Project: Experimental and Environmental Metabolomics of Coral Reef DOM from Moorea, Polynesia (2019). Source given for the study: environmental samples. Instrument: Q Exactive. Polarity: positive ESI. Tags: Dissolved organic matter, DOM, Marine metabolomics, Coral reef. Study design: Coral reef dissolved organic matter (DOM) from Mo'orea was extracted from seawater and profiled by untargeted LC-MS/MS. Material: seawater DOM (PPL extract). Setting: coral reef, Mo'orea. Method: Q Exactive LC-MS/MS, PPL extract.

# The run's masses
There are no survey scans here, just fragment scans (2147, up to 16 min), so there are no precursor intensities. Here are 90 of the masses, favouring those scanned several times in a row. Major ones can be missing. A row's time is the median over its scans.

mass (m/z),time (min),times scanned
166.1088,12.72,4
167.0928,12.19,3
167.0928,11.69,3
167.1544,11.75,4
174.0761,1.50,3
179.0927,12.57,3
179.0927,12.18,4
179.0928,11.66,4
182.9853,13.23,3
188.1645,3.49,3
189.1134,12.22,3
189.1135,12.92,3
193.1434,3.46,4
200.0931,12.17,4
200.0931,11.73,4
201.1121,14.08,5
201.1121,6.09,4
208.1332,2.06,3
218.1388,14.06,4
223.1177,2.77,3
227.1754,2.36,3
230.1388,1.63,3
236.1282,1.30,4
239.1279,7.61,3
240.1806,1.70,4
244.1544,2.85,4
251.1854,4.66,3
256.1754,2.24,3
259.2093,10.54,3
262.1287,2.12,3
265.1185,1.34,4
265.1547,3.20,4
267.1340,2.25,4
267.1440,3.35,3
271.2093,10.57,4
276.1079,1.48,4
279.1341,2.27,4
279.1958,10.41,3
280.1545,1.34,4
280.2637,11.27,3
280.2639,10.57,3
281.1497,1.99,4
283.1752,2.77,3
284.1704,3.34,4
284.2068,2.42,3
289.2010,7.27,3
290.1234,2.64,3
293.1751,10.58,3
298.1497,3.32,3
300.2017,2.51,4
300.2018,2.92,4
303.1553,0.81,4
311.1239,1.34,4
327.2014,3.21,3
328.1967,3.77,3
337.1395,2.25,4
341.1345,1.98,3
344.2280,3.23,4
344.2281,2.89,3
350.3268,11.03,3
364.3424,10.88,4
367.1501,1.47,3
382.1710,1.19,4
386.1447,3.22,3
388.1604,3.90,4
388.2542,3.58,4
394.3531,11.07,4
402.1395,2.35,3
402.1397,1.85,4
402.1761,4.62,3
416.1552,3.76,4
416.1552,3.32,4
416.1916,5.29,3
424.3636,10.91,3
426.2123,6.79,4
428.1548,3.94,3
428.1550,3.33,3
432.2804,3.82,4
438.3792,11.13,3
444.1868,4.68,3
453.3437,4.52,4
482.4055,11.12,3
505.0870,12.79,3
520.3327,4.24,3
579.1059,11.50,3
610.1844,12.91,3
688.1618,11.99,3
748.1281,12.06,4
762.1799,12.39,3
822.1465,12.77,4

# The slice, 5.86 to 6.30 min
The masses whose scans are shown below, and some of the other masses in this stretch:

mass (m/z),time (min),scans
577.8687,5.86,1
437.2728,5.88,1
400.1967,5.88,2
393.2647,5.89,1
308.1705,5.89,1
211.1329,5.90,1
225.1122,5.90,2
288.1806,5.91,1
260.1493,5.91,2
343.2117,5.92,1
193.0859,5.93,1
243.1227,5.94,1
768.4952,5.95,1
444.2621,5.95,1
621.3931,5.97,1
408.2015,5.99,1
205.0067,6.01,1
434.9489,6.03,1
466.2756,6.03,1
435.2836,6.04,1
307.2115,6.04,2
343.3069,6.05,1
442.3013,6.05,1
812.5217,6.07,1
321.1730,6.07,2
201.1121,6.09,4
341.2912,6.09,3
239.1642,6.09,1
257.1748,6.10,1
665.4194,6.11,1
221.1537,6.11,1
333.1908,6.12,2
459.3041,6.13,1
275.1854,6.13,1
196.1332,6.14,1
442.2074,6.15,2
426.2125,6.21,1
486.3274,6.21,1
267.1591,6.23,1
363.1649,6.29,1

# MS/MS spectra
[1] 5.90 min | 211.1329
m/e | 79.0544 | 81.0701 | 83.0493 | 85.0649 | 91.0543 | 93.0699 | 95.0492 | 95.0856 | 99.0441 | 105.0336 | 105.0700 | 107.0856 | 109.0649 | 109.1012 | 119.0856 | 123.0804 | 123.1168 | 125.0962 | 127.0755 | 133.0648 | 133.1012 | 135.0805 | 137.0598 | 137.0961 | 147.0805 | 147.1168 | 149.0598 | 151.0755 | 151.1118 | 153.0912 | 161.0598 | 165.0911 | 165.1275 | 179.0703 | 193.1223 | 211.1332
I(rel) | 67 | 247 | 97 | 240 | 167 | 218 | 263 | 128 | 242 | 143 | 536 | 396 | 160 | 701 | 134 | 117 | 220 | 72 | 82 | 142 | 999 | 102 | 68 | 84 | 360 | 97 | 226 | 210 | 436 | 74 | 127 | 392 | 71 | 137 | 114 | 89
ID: Ion formula C12H19O3+; adduct and structure open. (p = 1.00).
Assigned peaks: 211.1332 precursor; 193.1223 C12H17O2+ (loss of H2O); 165.1275 C11H17O+ (loss of CH2O2); 165.0911 C10H13O2+ (loss of C2H6O); 153.0912 C9H13O2+ (loss of C3H6O); 151.1118 C10H15O+ (loss of C2H4O2); 151.0755 C9H11O2+ (loss of C3H8O); 149.0598 C9H9O2+; 147.1168 C11H15+ (loss of CH2O2 + H2O); 147.0805 C10H11O+; 137.0961 C9H13O+ (loss of C3H6O2); 137.0598 C8H9O2+ (loss of C4H10O); 135.0805 C9H11O+ (loss of C3H8O2); 133.1012 C10H13+ (loss of C2H6O3); 133.0648 C9H9O+; 127.0755 C7H11O2+ (loss of C5H8O); 125.0962 C8H13O+ (loss of C4H6O2); 123.1168 C9H15+ (loss of C3H4O3); 123.0804 C8H11O+ (loss of C4H8O2); 119.0856 C9H11+ (loss of C3H8O3); 109.1012 C8H13+ (loss of C4H6O3); 109.0649 C7H9O+ (loss of C5H10O2); 107.0856 C8H11+ (loss of C4H8O3); 105.0700 C8H9+ (loss of C4H10O3); 105.0336 C7H5O+; 99.0441 C5H7O2+ (loss of C7H12O); 95.0856 C7H11+ (loss of C5H8O3); 95.0492 C6H7O+ (loss of C6H12O2); 93.0699 C7H9+ (loss of C5H10O3); 91.0543 C7H7+ (loss of C5H12O3); 85.0649 C5H9O+ (loss of C7H10O2); 83.0493 C5H7O+ (loss of C7H12O2); 81.0701 C6H9+ (loss of C6H10O3); 79.0544 C6H7+ (loss of C6H12O3)

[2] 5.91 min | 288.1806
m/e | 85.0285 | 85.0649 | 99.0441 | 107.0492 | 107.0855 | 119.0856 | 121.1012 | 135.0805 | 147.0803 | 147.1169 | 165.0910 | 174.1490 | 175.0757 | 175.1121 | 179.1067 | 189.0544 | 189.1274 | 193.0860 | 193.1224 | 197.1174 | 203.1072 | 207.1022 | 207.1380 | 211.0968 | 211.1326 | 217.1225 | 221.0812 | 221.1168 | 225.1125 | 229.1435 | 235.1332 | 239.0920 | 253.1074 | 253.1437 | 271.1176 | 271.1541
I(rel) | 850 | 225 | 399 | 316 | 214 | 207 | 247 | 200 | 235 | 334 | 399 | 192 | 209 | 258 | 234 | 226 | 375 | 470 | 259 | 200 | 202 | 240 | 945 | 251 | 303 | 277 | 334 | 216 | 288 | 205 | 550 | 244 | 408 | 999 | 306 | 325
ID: Ion C14H26NO5+, likely [M+NH4]+ of C14H22O5; structure open. (p = 0.91).
Assigned peaks: 271.1541 C14H23O5+ (loss of NH3); 253.1437 C14H21O4+ (loss of H2O + NH3); 235.1332 C14H19O3+ (loss of 2 H2O + NH3); 229.1435 C12H21O4+ (loss of C2H5NO); 225.1125 C12H17O4+; 221.1168 C13H17O3+; 217.1225 C14H17O2+; 211.1326 C12H19O3+ (loss of C2H7NO2); 211.0968 C11H15O4+; 207.1380 C13H19O2+; 207.1022 C12H15O3+; 203.1072 C13H15O2+; 197.1174 C11H17O3+ (loss of C3H9NO2); 193.1224 C12H17O2+; 193.0860 C11H13O3+; 189.1274 C13H17O+; 179.1067 C11H15O2+; 175.1121 C12H15O+; 175.0757 C11H11O2+; 174.1490 C9H20NO2+ (loss of C5H6O3); 147.1169 C11H15+; 147.0803 C10H11O+; 135.0805 C9H11O+; 121.1012 C9H13+ (loss of C5H13NO5); 119.0856 C9H11+; 107.0855 C8H11+ (loss of C6H15NO5); 107.0492 C7H7O+; 99.0441 C5H7O2+ (loss of C9H19NO3); 85.0649 C5H9O+; 85.0285 C4H5O2+

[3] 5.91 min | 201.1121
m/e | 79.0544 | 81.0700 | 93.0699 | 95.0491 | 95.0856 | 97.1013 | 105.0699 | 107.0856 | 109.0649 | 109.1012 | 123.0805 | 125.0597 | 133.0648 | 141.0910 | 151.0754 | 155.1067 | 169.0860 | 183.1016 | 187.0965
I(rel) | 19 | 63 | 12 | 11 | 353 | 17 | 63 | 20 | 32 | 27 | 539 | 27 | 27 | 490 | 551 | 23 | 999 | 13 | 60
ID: Ion C10H17O4+, likely [M+H]+ of C10H16O4; structure open. (p = 0.86).
Assigned peaks: 187.0965 C9H15O4+ (loss of CH2); 169.0860 C9H13O3+ (loss of CH4O); 151.0754 C9H11O2+; 141.0910 C8H13O2+ (loss of C2H4O2); 123.0805 C8H11O+ (loss of C2H6O3); 105.0699 C8H9+; 95.0856 C7H11+ (loss of C3H6O4); 81.0700 C6H9+ (loss of C4H8O4)

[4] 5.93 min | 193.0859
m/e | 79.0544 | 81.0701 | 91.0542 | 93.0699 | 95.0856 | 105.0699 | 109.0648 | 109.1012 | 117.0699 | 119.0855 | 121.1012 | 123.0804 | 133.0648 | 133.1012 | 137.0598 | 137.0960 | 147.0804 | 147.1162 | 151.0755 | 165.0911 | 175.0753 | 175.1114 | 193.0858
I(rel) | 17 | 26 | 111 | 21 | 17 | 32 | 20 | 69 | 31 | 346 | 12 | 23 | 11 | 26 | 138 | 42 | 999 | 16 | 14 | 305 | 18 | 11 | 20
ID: Ion formula C11H13O3+; adduct and structure open. (p = 1.00).
Assigned peaks: 193.0858 precursor; 165.0911 C10H13O2+ (loss of CO); 147.0804 C10H11O+ (loss of CH2O2); 137.0960 C9H13O+ (loss of C2O2); 137.0598 C8H9O2+ (loss of C3H4O); 119.0855 C9H11+ (loss of C2H2O3); 109.1012 C8H13+ (loss of C3O3); 91.0542 C7H7+ (loss of C4H6O3)

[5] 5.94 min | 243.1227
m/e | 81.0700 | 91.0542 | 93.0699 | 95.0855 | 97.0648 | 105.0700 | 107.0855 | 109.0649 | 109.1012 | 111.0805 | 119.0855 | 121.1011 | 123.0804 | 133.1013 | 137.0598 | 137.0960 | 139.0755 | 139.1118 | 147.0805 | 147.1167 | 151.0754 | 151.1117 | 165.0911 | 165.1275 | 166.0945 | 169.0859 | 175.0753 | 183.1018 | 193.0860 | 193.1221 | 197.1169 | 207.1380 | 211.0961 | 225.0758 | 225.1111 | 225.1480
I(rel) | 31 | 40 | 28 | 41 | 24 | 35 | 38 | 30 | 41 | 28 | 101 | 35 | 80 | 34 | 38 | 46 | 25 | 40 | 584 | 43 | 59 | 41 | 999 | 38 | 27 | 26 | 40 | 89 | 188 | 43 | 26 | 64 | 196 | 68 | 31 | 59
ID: Ion C12H19O5+, likely [M+H]+ of C12H18O5; structure open. (p = 0.95).
Assigned peaks: 211.0961 C11H15O4+ (loss of CH4O); 193.0860 C11H13O3+; 183.1018 C10H15O3+ (loss of C2H4O2); 165.0911 C10H13O2+ (loss of C2H6O3); 151.1117 C10H15O+ (loss of C2H4O4); 151.0754 C9H11O2+ (loss of C3H8O3); 147.1167 C11H15+ (loss of CH4O5); 147.0805 C10H11O+; 139.1118 C9H15O+ (loss of C3H4O4); 137.0960 C9H13O+ (loss of C3H6O4); 123.0804 C8H11O+ (loss of C4H8O4); 119.0855 C9H11+ (loss of C3H8O5); 109.1012 C8H13+ (loss of C4H6O5); 95.0855 C7H11+ (loss of C5H8O5)

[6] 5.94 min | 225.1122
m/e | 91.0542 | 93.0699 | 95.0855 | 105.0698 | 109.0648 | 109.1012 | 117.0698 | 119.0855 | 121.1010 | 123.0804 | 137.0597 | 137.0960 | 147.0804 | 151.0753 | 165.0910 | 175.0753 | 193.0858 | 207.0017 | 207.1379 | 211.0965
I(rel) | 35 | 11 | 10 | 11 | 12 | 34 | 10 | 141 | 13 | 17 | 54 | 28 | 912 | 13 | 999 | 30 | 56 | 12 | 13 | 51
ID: Elutes with scan 5, and the two masses fit one molecule, C12H18O5, as [M+H]+ there and [M+H-H2O]+ here. So this ion is probably C12H17O4+.
Assigned peaks: 211.0965 C11H15O4+ (loss of CH2); 193.0858 C11H13O3+ (loss of CH4O); 165.0910 C10H13O2+ (loss of C2H4O2); 147.0804 C10H11O+ (loss of C2H6O3); 137.0597 C8H9O2+ (loss of C4H8O2); 119.0855 C9H11+ (loss of C3H6O4)

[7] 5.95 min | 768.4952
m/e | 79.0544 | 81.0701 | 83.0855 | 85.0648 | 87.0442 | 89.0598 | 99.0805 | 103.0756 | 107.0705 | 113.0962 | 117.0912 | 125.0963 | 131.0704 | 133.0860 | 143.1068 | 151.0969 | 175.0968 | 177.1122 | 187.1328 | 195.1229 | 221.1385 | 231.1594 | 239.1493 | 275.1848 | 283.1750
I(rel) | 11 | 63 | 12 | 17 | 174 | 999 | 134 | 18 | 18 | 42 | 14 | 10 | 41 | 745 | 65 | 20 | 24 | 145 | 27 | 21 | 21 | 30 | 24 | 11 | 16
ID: Ion C34H74NO17+, likely [M+NH4]+ of C34H70O17; structure open. (p = 0.92). Class: Organooxygen compounds.
Assigned peaks: 177.1122 C8H17O4+; 143.1068 C8H15O2+; 133.0860 C6H13O3+; 131.0704 C6H11O3+; 113.0962 C7H13O+; 99.0805 C6H11O+; 89.0598 C4H9O2+; 87.0442 C4H7O2+; 81.0701 C6H9+
Chance of each structure for C34H70O17 [M+NH4]+: CCC(CO)(COCCOCCOCCOCCOCCOCCOCCO)COCCOCCOCCOCCOCCOCCOCCO (in silico) (0.07); CCC(COCCOCCOCCOCCO)(COCCOCCOCCOCCOCCO)COCCOCCOCCOCCOCCO (in silico) (0.04); not listed (0.89)

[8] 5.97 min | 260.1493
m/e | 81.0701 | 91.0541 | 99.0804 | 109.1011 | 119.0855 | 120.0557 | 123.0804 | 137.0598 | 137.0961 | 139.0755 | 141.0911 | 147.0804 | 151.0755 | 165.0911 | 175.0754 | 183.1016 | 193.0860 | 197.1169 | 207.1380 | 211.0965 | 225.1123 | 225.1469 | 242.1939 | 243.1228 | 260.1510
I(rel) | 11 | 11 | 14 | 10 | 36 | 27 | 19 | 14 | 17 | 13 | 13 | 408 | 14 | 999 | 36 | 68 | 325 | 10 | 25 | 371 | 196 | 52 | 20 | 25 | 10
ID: Comes out with scan 5, and together they fit one molecule, C12H18O5, as [M+H]+ there and [M+NH4]+ here. So this ion is probably C12H22NO5+.
Assigned peaks: 260.1510 precursor; 225.1123 C12H17O4+ (loss of H2O + NH3); 211.0965 C11H15O4+; 193.0860 C11H13O3+; 183.1016 C10H15O3+ (loss of C2H7NO2); 165.0911 C10H13O2+; 147.0804 C10H11O+

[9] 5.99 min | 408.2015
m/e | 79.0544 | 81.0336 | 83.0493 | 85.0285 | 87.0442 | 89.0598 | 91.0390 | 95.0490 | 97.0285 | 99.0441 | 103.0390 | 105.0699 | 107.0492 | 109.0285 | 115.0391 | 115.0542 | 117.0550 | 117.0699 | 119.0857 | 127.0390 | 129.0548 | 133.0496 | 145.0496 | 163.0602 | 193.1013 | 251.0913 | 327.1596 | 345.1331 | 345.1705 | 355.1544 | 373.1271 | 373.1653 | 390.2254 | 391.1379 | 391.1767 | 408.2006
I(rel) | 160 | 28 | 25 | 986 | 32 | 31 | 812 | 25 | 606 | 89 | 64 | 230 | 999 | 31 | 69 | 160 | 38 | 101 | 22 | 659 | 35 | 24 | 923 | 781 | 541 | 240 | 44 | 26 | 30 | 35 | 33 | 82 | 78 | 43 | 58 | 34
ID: Ion C21H30NO7+, likely [M+NH4]+ of C21H26O7; structure open. (p = 0.98).
Assigned peaks: 408.2006 precursor; 391.1767 C21H27O7+ (loss of NH3); 373.1653 C21H25O6+ (loss of H2O + NH3); 327.1596 C20H23O4+; 251.0913 C13H15O5+ (loss of C8H15NO2); 193.1013 C15H13+; 163.0602 C6H11O5+; 145.0496 C6H9O4+; 127.0390 C6H7O3+; 117.0699 C9H9+; 115.0542 C9H7+; 115.0391 C5H7O3+; 107.0492 C7H7O+; 105.0699 C8H9+; 103.0390 C4H7O3+; 99.0441 C5H7O2+; 97.0285 C5H5O2+; 91.0390 C3H7O3+; 85.0285 C4H5O2+; 79.0544 C6H7+

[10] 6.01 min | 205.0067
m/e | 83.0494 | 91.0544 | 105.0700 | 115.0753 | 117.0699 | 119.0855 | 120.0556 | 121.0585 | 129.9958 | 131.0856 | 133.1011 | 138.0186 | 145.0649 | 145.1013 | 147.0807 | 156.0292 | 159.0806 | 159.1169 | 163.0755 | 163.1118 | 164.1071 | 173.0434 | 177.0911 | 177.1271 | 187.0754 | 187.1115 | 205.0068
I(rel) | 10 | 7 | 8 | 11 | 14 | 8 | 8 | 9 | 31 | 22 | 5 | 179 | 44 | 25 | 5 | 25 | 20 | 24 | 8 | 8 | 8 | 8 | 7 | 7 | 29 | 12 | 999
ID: Unknown.

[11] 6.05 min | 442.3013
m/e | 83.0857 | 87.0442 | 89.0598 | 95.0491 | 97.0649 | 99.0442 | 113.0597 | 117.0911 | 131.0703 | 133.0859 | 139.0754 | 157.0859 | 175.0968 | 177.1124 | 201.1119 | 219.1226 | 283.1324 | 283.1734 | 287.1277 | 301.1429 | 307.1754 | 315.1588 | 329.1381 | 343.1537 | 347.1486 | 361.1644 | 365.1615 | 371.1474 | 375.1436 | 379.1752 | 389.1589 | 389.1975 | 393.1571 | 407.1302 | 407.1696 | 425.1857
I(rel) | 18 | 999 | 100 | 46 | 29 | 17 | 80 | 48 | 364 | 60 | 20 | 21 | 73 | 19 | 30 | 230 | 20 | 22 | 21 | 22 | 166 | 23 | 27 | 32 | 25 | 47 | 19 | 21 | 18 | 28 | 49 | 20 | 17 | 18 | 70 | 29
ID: Ion C20H44NO9+, likely [M+NH4]+ of C20H40O9; structure open. (p = 0.96).
Assigned peaks: 219.1226 C10H19O5+; 175.0968 C8H15O4+; 133.0859 C6H13O3+; 131.0703 C6H11O3+; 117.0911 C6H13O2+; 113.0597 C6H9O2+; 95.0491 C6H7O+; 89.0598 C4H9O2+; 87.0442 C4H7O2+

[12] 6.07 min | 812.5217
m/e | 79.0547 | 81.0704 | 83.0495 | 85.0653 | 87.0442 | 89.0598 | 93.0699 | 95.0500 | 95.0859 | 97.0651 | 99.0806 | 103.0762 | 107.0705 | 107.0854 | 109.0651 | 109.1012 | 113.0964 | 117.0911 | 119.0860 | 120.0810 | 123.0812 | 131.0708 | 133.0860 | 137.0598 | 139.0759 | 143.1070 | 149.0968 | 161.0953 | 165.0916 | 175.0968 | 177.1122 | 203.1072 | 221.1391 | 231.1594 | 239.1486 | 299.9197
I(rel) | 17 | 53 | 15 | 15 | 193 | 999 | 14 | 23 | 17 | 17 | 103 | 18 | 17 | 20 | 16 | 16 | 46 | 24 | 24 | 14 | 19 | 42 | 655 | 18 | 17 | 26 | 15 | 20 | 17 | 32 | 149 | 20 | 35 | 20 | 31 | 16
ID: Ion C36H78NO18+, likely [M+NH4]+ of C36H74O18; structure open. (p = 0.90).
Assigned peaks: 177.1122 C8H17O4+; 133.0860 C6H13O3+; 131.0708 C6H11O3+; 113.0964 C7H13O+; 99.0806 C6H11O+; 89.0598 C4H9O2+; 87.0442 C4H7O2+; 81.0704 C6H9+

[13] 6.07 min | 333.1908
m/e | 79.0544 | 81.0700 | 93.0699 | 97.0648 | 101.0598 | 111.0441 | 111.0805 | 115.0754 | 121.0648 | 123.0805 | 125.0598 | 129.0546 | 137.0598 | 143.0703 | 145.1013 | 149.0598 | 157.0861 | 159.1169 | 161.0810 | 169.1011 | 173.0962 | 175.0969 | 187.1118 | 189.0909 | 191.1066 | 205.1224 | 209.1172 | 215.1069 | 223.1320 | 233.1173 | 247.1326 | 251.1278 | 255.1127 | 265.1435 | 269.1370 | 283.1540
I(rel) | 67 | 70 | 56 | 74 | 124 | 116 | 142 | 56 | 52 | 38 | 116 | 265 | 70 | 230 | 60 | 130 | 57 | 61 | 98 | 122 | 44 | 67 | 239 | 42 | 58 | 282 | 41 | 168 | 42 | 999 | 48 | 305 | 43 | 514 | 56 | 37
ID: Ion C16H29O7+, likely [M+H]+ of C16H28O7; structure open. (p = 0.99).
Assigned peaks: 265.1435 C15H21O4+; 251.1278 C14H19O4+; 247.1326 C15H19O3+; 233.1173 C14H17O3+; 223.1320 C13H19O3+; 215.1069 C14H15O2+; 205.1224 C13H17O2+; 187.1118 C13H15O+; 175.0969 C8H15O4+ (loss of C8H14O3); 173.0962 C12H13O+; 169.1011 C13H13+; 161.0810 C7H13O4+ (loss of C9H16O3); 159.1169 C12H15+; 157.0861 C8H13O3+ (loss of C8H16O4); 149.0598 C9H9O2+; 145.1013 C11H13+; 143.0703 C7H11O3+ (loss of C9H18O4); 137.0598 C8H9O2+; 129.0546 C6H9O3+; 125.0598 C7H9O2+; 121.0648 C8H9O+; 115.0754 C6H11O2+; 111.0805 C7H11O+; 111.0441 C6H7O2+; 101.0598 C5H9O2+; 97.0648 C6H9O+; 93.0699 C7H9+; 81.0700 C6H9+; 79.0544 C6H7+

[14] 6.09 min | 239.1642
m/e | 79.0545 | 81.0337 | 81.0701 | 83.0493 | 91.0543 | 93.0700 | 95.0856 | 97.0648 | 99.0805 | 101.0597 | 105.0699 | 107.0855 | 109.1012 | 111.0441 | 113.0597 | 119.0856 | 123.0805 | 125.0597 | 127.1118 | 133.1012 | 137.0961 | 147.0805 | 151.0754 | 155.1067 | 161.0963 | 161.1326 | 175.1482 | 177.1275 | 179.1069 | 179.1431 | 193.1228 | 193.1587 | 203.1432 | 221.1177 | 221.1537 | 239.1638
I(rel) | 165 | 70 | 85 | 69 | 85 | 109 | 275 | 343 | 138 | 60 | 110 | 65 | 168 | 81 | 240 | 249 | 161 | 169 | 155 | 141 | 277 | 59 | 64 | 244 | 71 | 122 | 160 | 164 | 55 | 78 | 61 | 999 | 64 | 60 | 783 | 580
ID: Ion formula C14H23O3+; adduct and structure open. (p = 1.00).
Assigned peaks: 239.1638 precursor; 221.1537 C14H21O2+ (loss of H2O); 203.1432 C14H19O+ (loss of 2 H2O); 193.1587 C13H21O+ (loss of CH2O2); 193.1228 C12H17O2+ (loss of C2H6O); 179.1431 C12H19O+ (loss of C2H4O2); 179.1069 C11H15O2+ (loss of C3H8O); 177.1275 C12H17O+ (loss of C2H6O2); 175.1482 C13H19+ (loss of CH2O2 + H2O); 161.1326 C12H17+ (loss of C2H6O3); 161.0963 C11H13O+; 155.1067 C9H15O2+ (loss of C5H8O); 151.0754 C9H11O2+ (loss of C5H12O); 137.0961 C9H13O+ (loss of C5H10O2); 133.1012 C10H13+ (loss of C4H10O3); 127.1118 C8H15O+ (loss of C6H8O2); 125.0597 C7H9O2+ (loss of C7H14O); 123.0805 C8H11O+ (loss of C6H12O2); 119.0856 C9H11+ (loss of C5H12O3); 113.0597 C6H9O2+ (loss of C8H14O); 111.0441 C6H7O2+ (loss of C8H16O); 109.1012 C8H13+ (loss of C6H10O3); 107.0855 C8H11+ (loss of C6H12O3); 105.0699 C8H9+ (loss of C6H14O3); 101.0597 C5H9O2+ (loss of C9H14O); 99.0805 C6H11O+ (loss of C8H12O2); 97.0648 C6H9O+ (loss of C8H14O2); 95.0856 C7H11+ (loss of C7H12O3); 93.0700 C7H9+ (loss of C7H14O3); 91.0543 C7H7+ (loss of C7H16O3); 83.0493 C5H7O+ (loss of C9H16O2); 81.0701 C6H9+ (loss of C8H14O3); 81.0337 C5H5O+ (loss of C9H18O2); 79.0545 C6H7+ (loss of C8H16O3)

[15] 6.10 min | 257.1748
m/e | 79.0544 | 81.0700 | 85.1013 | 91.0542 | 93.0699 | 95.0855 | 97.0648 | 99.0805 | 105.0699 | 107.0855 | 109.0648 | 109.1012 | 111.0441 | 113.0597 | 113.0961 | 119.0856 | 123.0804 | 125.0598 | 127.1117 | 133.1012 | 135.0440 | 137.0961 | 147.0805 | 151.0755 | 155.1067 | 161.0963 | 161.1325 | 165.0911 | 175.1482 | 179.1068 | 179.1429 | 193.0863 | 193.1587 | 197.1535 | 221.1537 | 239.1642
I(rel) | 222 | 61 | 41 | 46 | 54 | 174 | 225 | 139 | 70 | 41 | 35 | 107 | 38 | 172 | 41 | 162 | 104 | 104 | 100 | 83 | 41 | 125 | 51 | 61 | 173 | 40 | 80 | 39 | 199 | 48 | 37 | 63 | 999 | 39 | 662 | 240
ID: Ion formula C14H25O4+; adduct and structure open. (p = 1.00).
Assigned peaks: 239.1642 C14H23O3+ (loss of H2O); 221.1537 C14H21O2+ (loss of 2 H2O); 193.1587 C13H21O+ (loss of CH2O2 + H2O); 179.1068 C11H15O2+; 175.1482 C13H19+; 161.1325 C12H17+; 155.1067 C9H15O2+ (loss of C5H10O2); 137.0961 C9H13O+ (loss of C5H12O3); 135.0440 C8H7O2+; 133.1012 C10H13+; 127.1117 C8H15O+ (loss of C6H10O3); 125.0598 C7H9O2+ (loss of C7H16O2); 123.0804 C8H11O+ (loss of C6H14O3); 119.0856 C9H11+; 113.0961 C7H13O+ (loss of C7H12O3); 113.0597 C6H9O2+ (loss of C8H16O2); 109.1012 C8H13+ (loss of C6H12O4); 107.0855 C8H11+ (loss of C6H14O4); 105.0699 C8H9+; 99.0805 C6H11O+ (loss of C8H14O3); 97.0648 C6H9O+ (loss of C8H16O3); 95.0855 C7H11+ (loss of C7H14O4); 93.0699 C7H9+ (loss of C7H16O4); 91.0542 C7H7+; 85.1013 C6H13+ (loss of C8H12O4); 81.0700 C6H9+ (loss of C8H16O4); 79.0544 C6H7+ (loss of C8H18O4)

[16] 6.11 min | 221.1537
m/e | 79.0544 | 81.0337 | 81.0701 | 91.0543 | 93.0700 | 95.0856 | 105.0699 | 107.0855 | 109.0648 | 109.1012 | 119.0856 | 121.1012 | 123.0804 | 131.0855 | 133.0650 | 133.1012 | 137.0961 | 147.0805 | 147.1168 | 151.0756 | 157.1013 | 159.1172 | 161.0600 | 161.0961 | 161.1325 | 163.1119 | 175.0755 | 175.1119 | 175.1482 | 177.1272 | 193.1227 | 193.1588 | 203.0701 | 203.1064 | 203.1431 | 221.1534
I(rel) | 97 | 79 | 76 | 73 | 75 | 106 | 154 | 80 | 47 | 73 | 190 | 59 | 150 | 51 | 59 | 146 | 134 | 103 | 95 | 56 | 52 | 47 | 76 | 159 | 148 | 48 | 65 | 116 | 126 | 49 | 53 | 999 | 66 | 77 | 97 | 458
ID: Ion formula C14H21O2+; adduct and structure open. (p = 1.00).
Assigned peaks: 221.1534 precursor; 203.1431 C14H19O+ (loss of H2O); 193.1588 C13H21O+ (loss of CO); 193.1227 C12H17O2+ (loss of C2H4); 177.1272 C12H17O+ (loss of C2H4O); 175.1482 C13H19+ (loss of CH2O2); 175.1119 C12H15O+ (loss of C2H6O); 163.1119 C11H15O+ (loss of C3H6O); 161.1325 C12H17+ (loss of C2H4O2); 161.0961 C11H13O+ (loss of C3H8O); 159.1172 C12H15+ (loss of C2H6O2); 157.1013 C12H13+; 151.0756 C9H11O2+ (loss of C5H10); 147.1168 C11H15+ (loss of C3H6O2); 147.0805 C10H11O+ (loss of C4H10O); 137.0961 C9H13O+ (loss of C5H8O); 133.1012 C10H13+ (loss of C4H8O2); 133.0650 C9H9O+ (loss of C5H12O); 131.0855 C10H11+ (loss of C4H10O2); 123.0804 C8H11O+ (loss of C6H10O); 121.1012 C9H13+ (loss of C5H8O2); 119.0856 C9H11+ (loss of C5H10O2); 109.1012 C8H13+ (loss of C6H8O2); 109.0648 C7H9O+ (loss of C7H12O); 107.0855 C8H11+ (loss of C6H10O2); 105.0699 C8H9+ (loss of C6H12O2); 95.0856 C7H11+ (loss of C7H10O2); 93.0700 C7H9+ (loss of C7H12O2); 91.0543 C7H7+ (loss of C7H14O2); 81.0701 C6H9+ (loss of C8H12O2); 81.0337 C5H5O+ (loss of C9H16O); 79.0544 C6H7+ (loss of C8H14O2)

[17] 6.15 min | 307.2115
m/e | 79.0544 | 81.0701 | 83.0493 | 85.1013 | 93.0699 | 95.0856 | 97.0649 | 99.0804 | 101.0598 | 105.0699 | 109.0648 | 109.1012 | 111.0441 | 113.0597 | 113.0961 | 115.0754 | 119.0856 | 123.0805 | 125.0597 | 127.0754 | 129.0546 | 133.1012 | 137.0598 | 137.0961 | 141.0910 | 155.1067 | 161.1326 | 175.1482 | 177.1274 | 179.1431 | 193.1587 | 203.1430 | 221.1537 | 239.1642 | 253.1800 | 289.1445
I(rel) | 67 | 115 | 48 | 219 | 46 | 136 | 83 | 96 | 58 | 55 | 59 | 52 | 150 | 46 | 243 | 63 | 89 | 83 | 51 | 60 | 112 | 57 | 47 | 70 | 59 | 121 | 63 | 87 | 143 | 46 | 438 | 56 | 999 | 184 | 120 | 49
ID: Ion formula C15H31O6+; adduct and structure open. Another ion of the same compound would help confirm this. (p = 0.96).
Assigned peaks: 253.1800 C15H25O3+ (loss of 3 H2O); 239.1642 C14H23O3+; 221.1537 C14H21O2+; 203.1430 C14H19O+; 193.1587 C13H21O+; 179.1431 C12H19O+; 177.1274 C12H17O+; 175.1482 C13H19+; 161.1326 C12H17+; 155.1067 C9H15O2+; 141.0910 C8H13O2+; 137.0961 C9H13O+; 137.0598 C8H9O2+; 133.1012 C10H13+; 129.0546 C6H9O3+; 127.0754 C7H11O2+; 125.0597 C7H9O2+; 123.0805 C8H11O+; 119.0856 C9H11+; 115.0754 C6H11O2+ (loss of C9H20O4); 113.0961 C7H13O+ (loss of C8H18O5); 113.0597 C6H9O2+; 111.0441 C6H7O2+; 109.1012 C8H13+; 109.0648 C7H9O+; 105.0699 C8H9+; 101.0598 C5H9O2+; 99.0804 C6H11O+; 97.0649 C6H9O+; 95.0856 C7H11+; 93.0699 C7H9+; 85.1013 C6H13+; 83.0493 C5H7O+; 81.0701 C6H9+; 79.0544 C6H7+

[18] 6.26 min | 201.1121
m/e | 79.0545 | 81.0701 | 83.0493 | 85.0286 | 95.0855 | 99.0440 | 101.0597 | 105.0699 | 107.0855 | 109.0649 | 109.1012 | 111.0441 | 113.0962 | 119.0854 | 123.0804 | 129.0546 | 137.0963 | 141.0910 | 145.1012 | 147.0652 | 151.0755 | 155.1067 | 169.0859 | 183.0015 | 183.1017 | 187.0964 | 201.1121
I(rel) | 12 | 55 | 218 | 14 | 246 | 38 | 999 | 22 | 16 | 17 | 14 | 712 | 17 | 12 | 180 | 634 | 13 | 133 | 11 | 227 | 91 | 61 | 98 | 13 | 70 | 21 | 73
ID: Ion formula C10H17O4+; adduct and structure open. (p = 1.00).
Assigned peaks: 201.1121 precursor; 183.1017 C10H15O3+ (loss of H2O); 169.0859 C9H13O3+ (loss of CH4O); 155.1067 C9H15O2+ (loss of CH2O2); 151.0755 C9H11O2+; 147.0652 C6H11O4+ (loss of C4H6); 141.0910 C8H13O2+ (loss of C2H4O2); 129.0546 C6H9O3+ (loss of C4H8O); 123.0804 C8H11O+ (loss of C2H6O3); 111.0441 C6H7O2+ (loss of C4H10O2); 101.0597 C5H9O2+ (loss of C5H8O2); 95.0855 C7H11+ (loss of C3H6O4); 83.0493 C5H7O+ (loss of C5H10O3); 81.0701 C6H9+ (loss of C4H8O4)

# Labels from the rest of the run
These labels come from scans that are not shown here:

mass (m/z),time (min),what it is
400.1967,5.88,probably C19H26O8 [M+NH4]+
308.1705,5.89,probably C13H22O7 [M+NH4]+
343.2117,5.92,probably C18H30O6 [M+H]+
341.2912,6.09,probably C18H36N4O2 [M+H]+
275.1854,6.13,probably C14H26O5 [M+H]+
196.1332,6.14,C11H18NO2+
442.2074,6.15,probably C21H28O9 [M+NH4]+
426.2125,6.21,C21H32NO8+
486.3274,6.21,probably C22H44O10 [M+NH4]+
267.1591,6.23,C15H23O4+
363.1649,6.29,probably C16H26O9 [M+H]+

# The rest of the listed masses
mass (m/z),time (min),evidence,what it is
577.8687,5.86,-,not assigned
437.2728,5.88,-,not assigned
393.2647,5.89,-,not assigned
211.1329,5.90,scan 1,C12H19O3+
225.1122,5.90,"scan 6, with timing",probably [M+H-H2O]+ of the molecule that gives 243.1227 (C12H18O5)
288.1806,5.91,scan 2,probably C14H22O5 [M+NH4]+
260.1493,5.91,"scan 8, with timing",probably [M+NH4]+ of the molecule that gives 243.1227 (C12H18O5)
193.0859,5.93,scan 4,C11H13O3+
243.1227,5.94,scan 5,probably C12H18O5 [M+H]+
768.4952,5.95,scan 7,"probably C34H70O17 [M+NH4]+, in a PEG-type series, so probably a contaminant"
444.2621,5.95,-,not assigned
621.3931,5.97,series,"probably a PEG-type polymer or detergent, in a series 44.026 Da apart in neutral mass"
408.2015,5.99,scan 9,probably C21H26O7 [M+NH4]+
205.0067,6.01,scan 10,not assigned
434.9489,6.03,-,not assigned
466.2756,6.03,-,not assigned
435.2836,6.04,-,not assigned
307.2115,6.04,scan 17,probably C15H31O6+
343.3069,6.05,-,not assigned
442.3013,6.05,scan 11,probably C20H40O9 [M+NH4]+
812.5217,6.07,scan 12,"probably C36H74O18 [M+NH4]+, in a PEG-type series, so probably a contaminant"
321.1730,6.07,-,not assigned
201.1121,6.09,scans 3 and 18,probably C10H16O4 [M+H]+
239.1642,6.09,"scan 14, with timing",probably [M+H-2H2O]+ of the molecule that gives 275.1854 (C14H26O5)
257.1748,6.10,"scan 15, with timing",probably [M+H-H2O]+ of the molecule that gives 275.1854 (C14H26O5)
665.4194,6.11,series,"probably a PEG-type polymer or detergent, in a series 44.026 Da apart in neutral mass"
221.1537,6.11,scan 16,C14H21O2+
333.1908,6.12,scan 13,probably C16H28O7 [M+H]+
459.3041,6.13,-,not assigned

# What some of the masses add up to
- At 5.94 min, 3 masses probably come from one molecule, C12H18O5: 243.1227 [M+H]+, 260.1493 [M+NH4]+ and 225.1122 [M+H-H2O]+.
- At 6.13 min, 3 masses probably come from one molecule, C14H26O5: 275.1854 [M+H]+, 257.1748 [M+H-H2O]+ and 239.1642 [M+H-2H2O]+.